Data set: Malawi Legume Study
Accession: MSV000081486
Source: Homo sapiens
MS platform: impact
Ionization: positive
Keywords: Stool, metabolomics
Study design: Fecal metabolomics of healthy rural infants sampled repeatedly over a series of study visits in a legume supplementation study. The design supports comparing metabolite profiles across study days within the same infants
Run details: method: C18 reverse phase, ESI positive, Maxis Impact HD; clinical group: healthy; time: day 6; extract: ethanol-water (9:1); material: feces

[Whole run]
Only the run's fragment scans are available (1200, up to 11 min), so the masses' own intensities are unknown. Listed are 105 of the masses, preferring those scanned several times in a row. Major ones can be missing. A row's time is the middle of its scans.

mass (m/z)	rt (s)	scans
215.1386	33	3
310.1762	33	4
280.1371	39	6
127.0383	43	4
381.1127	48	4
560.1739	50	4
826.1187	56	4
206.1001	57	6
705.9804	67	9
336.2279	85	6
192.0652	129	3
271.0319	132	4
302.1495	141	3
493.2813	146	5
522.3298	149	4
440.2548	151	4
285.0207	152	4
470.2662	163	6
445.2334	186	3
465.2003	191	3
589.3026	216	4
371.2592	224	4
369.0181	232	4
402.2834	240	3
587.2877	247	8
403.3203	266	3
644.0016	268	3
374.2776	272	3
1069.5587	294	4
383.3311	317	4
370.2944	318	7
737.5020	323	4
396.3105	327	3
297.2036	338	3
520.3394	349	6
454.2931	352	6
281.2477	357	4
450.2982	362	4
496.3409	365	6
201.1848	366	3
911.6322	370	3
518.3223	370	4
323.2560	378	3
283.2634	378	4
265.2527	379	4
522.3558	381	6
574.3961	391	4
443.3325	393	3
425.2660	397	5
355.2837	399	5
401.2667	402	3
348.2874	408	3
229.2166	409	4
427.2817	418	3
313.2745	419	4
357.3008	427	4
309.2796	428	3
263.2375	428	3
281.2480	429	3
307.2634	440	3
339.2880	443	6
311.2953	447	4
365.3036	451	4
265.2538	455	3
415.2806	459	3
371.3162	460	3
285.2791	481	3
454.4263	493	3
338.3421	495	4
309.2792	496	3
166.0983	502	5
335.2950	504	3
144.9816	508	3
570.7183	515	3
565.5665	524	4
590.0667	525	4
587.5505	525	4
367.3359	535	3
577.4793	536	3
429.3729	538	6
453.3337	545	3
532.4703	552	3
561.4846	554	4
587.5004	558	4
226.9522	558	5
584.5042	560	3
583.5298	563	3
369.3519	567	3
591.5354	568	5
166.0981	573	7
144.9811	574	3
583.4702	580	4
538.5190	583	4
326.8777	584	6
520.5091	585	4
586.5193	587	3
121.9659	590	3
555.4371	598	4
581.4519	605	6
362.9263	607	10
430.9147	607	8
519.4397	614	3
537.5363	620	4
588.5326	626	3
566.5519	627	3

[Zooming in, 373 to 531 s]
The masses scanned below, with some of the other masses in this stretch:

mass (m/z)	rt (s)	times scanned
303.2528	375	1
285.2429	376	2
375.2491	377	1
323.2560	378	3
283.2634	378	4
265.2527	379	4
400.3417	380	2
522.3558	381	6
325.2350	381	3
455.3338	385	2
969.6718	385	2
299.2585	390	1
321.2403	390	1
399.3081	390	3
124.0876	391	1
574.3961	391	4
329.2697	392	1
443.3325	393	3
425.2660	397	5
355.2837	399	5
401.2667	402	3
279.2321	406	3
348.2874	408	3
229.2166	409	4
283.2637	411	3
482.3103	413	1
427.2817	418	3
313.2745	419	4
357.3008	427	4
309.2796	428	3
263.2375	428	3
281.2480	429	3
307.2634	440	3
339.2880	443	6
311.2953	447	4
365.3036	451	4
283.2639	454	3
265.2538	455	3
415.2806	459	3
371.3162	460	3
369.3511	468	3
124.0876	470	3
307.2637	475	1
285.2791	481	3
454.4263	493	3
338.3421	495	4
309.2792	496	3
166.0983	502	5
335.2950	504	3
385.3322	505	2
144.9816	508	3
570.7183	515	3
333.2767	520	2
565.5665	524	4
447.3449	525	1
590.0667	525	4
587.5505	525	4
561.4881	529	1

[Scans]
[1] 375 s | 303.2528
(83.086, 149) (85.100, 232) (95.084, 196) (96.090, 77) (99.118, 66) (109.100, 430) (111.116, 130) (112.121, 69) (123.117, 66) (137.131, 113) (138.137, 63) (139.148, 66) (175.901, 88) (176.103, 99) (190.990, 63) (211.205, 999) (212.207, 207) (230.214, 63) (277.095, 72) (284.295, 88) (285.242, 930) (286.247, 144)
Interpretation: A weak lead: MG 14:0, C17H34O4, [M+H]+.
Fragment ions:
- 285.242 = C17H33O3+
- 211.205 = C14H27O+
- 139.148 = C10H19+
- 123.117 = C9H15+
- 111.116 = C8H15+
- 99.118 = C7H15+
- 95.084 = C7H11+
- 85.100 = C6H13+
- 83.086 = C6H11+

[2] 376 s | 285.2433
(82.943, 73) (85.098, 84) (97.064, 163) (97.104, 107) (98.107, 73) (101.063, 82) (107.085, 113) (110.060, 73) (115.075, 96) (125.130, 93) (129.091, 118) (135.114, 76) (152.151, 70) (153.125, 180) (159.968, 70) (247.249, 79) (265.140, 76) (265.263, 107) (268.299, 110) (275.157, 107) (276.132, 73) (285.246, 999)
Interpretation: By mass alone: 129.091 C7H13O2+.

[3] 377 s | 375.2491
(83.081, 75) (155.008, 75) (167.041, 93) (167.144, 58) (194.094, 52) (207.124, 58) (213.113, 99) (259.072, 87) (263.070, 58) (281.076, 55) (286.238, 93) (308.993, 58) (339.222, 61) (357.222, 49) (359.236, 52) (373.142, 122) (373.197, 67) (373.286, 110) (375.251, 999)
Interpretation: Ion formula probably C21H36NaO4+. Another ion of the same compound would help confirm this.

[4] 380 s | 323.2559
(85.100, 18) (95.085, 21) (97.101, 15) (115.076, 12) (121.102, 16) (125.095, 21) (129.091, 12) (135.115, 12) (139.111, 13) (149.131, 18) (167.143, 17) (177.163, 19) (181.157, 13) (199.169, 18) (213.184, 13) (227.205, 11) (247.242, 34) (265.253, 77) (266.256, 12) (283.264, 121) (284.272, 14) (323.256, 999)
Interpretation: Ion formula probably C18H36NaO3+.
Fragment ions:
- 323.256 = C18H36NaO3+ (precursor)
- 283.264 = C18H35O2+
- 265.253 = C18H33O+
- 247.242 = C18H31+
- 213.184 = C13H25O2+
- 199.169 = C12H23O2+
- 181.157 = C10H22NaO+
- 167.143 = C11H19O+
- 149.131 = C11H17+
- 139.111 = C9H15O+
- 129.091 = C7H13O2+
- 125.095 = C8H13O+
- 121.102 = C9H13+
- 115.076 = C6H11O2+
- 97.101 = C7H13+
- 95.085 = C7H11+
- 85.100 = C6H13+

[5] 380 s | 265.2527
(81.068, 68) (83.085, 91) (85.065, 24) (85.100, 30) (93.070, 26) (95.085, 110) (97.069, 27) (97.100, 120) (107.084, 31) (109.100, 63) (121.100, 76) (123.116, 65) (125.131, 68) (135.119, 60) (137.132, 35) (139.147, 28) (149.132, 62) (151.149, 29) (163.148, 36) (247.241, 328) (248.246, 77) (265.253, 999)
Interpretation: Likely formula C18H34O2 ([M+H-H2O]+, ion C18H33O+). A better scan would help confirm this.
Fragment ions:
- 265.253 = C18H33O+ (precursor)
- 247.241 = C18H31+
- 163.148 = C12H19+
- 149.132 = C11H17+
- 137.132 = C10H17+
- 123.116 = C9H15+
- 109.100 = C8H13+
- 95.085 = C7H11+
- 93.070 = C7H9+
- 85.065 = C5H9O+
- 83.085 = C6H11+

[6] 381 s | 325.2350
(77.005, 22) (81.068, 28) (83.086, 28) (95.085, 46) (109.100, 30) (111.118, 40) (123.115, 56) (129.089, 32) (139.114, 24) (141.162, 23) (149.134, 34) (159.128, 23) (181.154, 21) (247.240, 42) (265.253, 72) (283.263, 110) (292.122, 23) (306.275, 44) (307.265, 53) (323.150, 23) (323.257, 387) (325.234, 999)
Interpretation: Ion formula C17H34NaO4+; adduct and structure open. Another ion of the same compound would help confirm this.

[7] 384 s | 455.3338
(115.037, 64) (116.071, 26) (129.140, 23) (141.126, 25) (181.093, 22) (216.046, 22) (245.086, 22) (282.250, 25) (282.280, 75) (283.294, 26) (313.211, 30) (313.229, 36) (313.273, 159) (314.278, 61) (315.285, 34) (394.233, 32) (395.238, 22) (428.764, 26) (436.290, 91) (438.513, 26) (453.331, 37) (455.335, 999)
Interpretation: Ion formula probably C24H48NaO6+. A better scan would help confirm this.

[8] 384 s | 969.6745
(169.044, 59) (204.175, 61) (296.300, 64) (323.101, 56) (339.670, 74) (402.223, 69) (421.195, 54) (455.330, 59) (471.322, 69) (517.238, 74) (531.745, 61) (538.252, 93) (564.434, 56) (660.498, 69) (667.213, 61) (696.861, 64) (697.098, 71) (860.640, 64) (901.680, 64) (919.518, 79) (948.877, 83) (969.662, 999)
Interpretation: Ion formula probably C48H98NaO17+. Another ion of the same compound would help confirm this.

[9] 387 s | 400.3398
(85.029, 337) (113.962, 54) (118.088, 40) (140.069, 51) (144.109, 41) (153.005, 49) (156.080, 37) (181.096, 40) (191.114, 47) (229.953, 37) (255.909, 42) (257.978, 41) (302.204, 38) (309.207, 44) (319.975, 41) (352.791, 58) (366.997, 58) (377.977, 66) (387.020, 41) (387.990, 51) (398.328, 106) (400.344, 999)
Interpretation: Ion formula probably C23H46NO4+. A better scan would help confirm this.

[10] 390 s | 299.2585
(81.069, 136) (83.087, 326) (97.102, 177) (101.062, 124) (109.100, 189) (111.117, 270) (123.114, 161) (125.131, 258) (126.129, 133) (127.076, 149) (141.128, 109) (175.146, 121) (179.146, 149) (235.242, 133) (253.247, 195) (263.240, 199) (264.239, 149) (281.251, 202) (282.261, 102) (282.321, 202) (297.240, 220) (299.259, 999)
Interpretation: Ion formula C18H35O3+; adduct and structure open. A better scan would help confirm this.

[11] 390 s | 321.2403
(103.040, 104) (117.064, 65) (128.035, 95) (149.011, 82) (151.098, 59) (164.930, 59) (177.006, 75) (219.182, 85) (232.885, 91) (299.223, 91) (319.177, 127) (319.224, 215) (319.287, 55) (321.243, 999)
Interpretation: Ion formula probably C20H33O3+. A better scan would help confirm this.

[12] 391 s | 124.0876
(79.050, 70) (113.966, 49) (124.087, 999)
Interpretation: Ion formula probably C6H10N3+. A better scan would help confirm this.

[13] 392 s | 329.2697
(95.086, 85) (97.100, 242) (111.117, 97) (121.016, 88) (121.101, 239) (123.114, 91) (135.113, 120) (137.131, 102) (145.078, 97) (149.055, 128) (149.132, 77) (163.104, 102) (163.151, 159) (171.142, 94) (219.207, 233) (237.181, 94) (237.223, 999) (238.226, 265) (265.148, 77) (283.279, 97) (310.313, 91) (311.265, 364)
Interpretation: A weak lead: MG 16:1, C19H36O4, [M+H]+. A better scan would help confirm this.
Fragment ions:
- 237.223 = C16H29O+
- 149.132 = C11H17+
- 137.131 = C10H17+
- 121.101 = C9H13+
- 111.117 = C8H15+
- 97.100 = C7H13+
- 95.086 = C7H11+

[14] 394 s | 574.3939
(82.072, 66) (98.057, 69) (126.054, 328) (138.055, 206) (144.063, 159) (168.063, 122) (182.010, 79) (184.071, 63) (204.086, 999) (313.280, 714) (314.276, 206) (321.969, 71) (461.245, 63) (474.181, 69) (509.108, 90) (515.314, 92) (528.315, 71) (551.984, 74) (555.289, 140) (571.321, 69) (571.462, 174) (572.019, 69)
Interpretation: Ion formula probably C30H56NO9+.
Fragment ions:
- 204.086 = C8H14NO5+
- 138.055 = C7H8NO2+
- 126.054 = C6H8NO2+
Ranked candidates for C30H55NO9 [M+H]+:
- CCCCCCCCC=CCCCCCCCC(=O)OCC(C)(O)COC1OC(CO)C(O)C(O)C1NC(C)=O (15%)
- other (85%)

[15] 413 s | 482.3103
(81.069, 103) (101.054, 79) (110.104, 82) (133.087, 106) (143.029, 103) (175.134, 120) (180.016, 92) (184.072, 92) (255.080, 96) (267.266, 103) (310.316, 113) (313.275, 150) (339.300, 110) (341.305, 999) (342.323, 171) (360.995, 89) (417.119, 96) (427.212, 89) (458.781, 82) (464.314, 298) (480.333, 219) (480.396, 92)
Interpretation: By mass alone: 133.087 C6H13O3+, 81.069 C6H9+.

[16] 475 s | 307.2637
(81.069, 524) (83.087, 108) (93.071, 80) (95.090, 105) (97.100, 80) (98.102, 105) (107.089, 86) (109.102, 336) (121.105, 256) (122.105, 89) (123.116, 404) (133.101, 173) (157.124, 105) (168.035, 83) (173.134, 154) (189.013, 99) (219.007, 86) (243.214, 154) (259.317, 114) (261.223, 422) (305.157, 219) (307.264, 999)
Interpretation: Ion formula C20H35O2+; adduct and structure open.

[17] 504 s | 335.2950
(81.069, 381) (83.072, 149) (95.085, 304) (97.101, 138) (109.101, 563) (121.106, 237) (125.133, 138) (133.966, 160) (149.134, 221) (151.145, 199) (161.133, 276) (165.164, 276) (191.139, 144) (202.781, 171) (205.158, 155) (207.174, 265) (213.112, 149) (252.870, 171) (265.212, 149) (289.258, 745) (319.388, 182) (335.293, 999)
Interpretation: Ion formula probably C22H39O2+.

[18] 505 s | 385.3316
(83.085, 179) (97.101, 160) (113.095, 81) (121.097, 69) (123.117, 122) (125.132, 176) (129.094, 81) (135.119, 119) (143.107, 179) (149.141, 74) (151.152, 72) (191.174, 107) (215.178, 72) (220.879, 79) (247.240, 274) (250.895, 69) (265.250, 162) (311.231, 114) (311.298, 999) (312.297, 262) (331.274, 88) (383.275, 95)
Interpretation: Ion formula probably C23H45O4+.

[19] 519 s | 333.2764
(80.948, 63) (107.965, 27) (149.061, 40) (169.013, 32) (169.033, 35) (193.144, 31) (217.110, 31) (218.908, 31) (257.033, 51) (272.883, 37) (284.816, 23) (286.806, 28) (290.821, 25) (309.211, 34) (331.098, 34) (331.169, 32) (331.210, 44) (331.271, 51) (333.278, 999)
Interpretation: Ion formula C20H38NaO2+; adduct and structure open. Another ion of the same compound would help confirm this.

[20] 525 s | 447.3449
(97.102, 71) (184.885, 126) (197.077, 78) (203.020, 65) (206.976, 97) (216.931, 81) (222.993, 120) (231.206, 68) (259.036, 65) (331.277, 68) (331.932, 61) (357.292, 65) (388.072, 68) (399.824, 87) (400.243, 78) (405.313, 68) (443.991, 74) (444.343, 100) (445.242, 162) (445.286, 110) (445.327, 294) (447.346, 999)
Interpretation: Ion formula probably C28H47O4+. A better scan would help confirm this.

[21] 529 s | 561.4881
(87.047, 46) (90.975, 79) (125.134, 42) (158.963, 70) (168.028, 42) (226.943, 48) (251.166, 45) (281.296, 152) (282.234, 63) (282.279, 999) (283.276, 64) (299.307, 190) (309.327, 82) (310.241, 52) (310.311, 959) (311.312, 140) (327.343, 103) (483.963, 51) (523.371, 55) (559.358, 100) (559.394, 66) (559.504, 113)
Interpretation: Ion formula probably C36H65O4+. A better scan would help confirm this. Much of the strong signal is not assigned to this ion.

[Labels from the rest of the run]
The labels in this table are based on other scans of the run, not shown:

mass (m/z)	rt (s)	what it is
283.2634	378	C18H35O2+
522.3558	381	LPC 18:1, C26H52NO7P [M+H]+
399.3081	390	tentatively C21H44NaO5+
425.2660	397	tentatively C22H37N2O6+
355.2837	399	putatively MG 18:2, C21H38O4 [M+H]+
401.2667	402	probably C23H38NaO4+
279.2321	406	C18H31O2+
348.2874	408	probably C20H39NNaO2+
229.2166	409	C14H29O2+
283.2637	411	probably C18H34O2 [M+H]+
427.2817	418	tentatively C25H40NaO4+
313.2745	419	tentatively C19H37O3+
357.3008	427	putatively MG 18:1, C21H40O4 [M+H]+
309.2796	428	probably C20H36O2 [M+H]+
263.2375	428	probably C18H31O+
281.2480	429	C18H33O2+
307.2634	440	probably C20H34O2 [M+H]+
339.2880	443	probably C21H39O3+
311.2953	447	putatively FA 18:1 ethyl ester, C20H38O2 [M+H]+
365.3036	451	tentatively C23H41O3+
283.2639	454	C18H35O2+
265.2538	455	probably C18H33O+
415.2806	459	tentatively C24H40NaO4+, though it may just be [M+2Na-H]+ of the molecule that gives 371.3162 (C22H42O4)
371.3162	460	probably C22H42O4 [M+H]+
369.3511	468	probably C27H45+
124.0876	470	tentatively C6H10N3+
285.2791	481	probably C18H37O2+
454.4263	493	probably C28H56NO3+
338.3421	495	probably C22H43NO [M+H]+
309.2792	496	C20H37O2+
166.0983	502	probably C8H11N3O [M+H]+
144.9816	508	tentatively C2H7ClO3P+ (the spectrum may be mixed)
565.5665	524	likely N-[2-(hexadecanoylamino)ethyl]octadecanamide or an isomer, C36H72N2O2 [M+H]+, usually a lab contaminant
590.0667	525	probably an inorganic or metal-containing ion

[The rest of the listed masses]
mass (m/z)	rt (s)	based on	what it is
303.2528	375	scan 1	tentatively MG 14:0, C17H34O4 [M+H]+
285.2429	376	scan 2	unknown
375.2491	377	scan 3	tentatively C21H36NaO4+
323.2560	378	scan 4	tentatively C18H36NaO3+
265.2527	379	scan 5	probably C18H34O2 [M+H-H2O]+
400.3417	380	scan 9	tentatively C23H46NO4+
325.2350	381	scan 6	probably C17H34NaO4+
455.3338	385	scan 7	tentatively C24H48NaO6+
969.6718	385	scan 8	tentatively C48H98NaO17+
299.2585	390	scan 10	probably C18H35O3+
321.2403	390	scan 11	tentatively C20H33O3+
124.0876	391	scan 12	tentatively C6H10N3+
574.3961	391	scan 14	tentatively C30H56NO9+
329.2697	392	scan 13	tentatively MG 16:1, C19H36O4 [M+H]+
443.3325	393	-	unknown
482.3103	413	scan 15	unknown
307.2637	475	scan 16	probably C20H35O2+
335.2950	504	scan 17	tentatively C22H39O2+
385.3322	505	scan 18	tentatively C23H45O4+
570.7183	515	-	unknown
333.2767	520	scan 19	probably C20H38NaO2+
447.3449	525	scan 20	tentatively C28H47O4+
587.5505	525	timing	probably [M+Na]+ of the molecule that gives 565.5665 (likely N-[2-(hexadecanoylamino)ethyl]octadecanamide or an isomer), usually a lab contaminant
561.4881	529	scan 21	tentatively C36H65O4+ (the spectrum may be mixed)

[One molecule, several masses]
- At 524 s, 2 masses probably come from one molecule, likely N-[2-(hexadecanoylamino)ethyl]octadecanamide or an isomer (C36H72N2O2), usually a lab contaminant: 565.5665 [M+H]+ and 587.5505 [M+Na]+.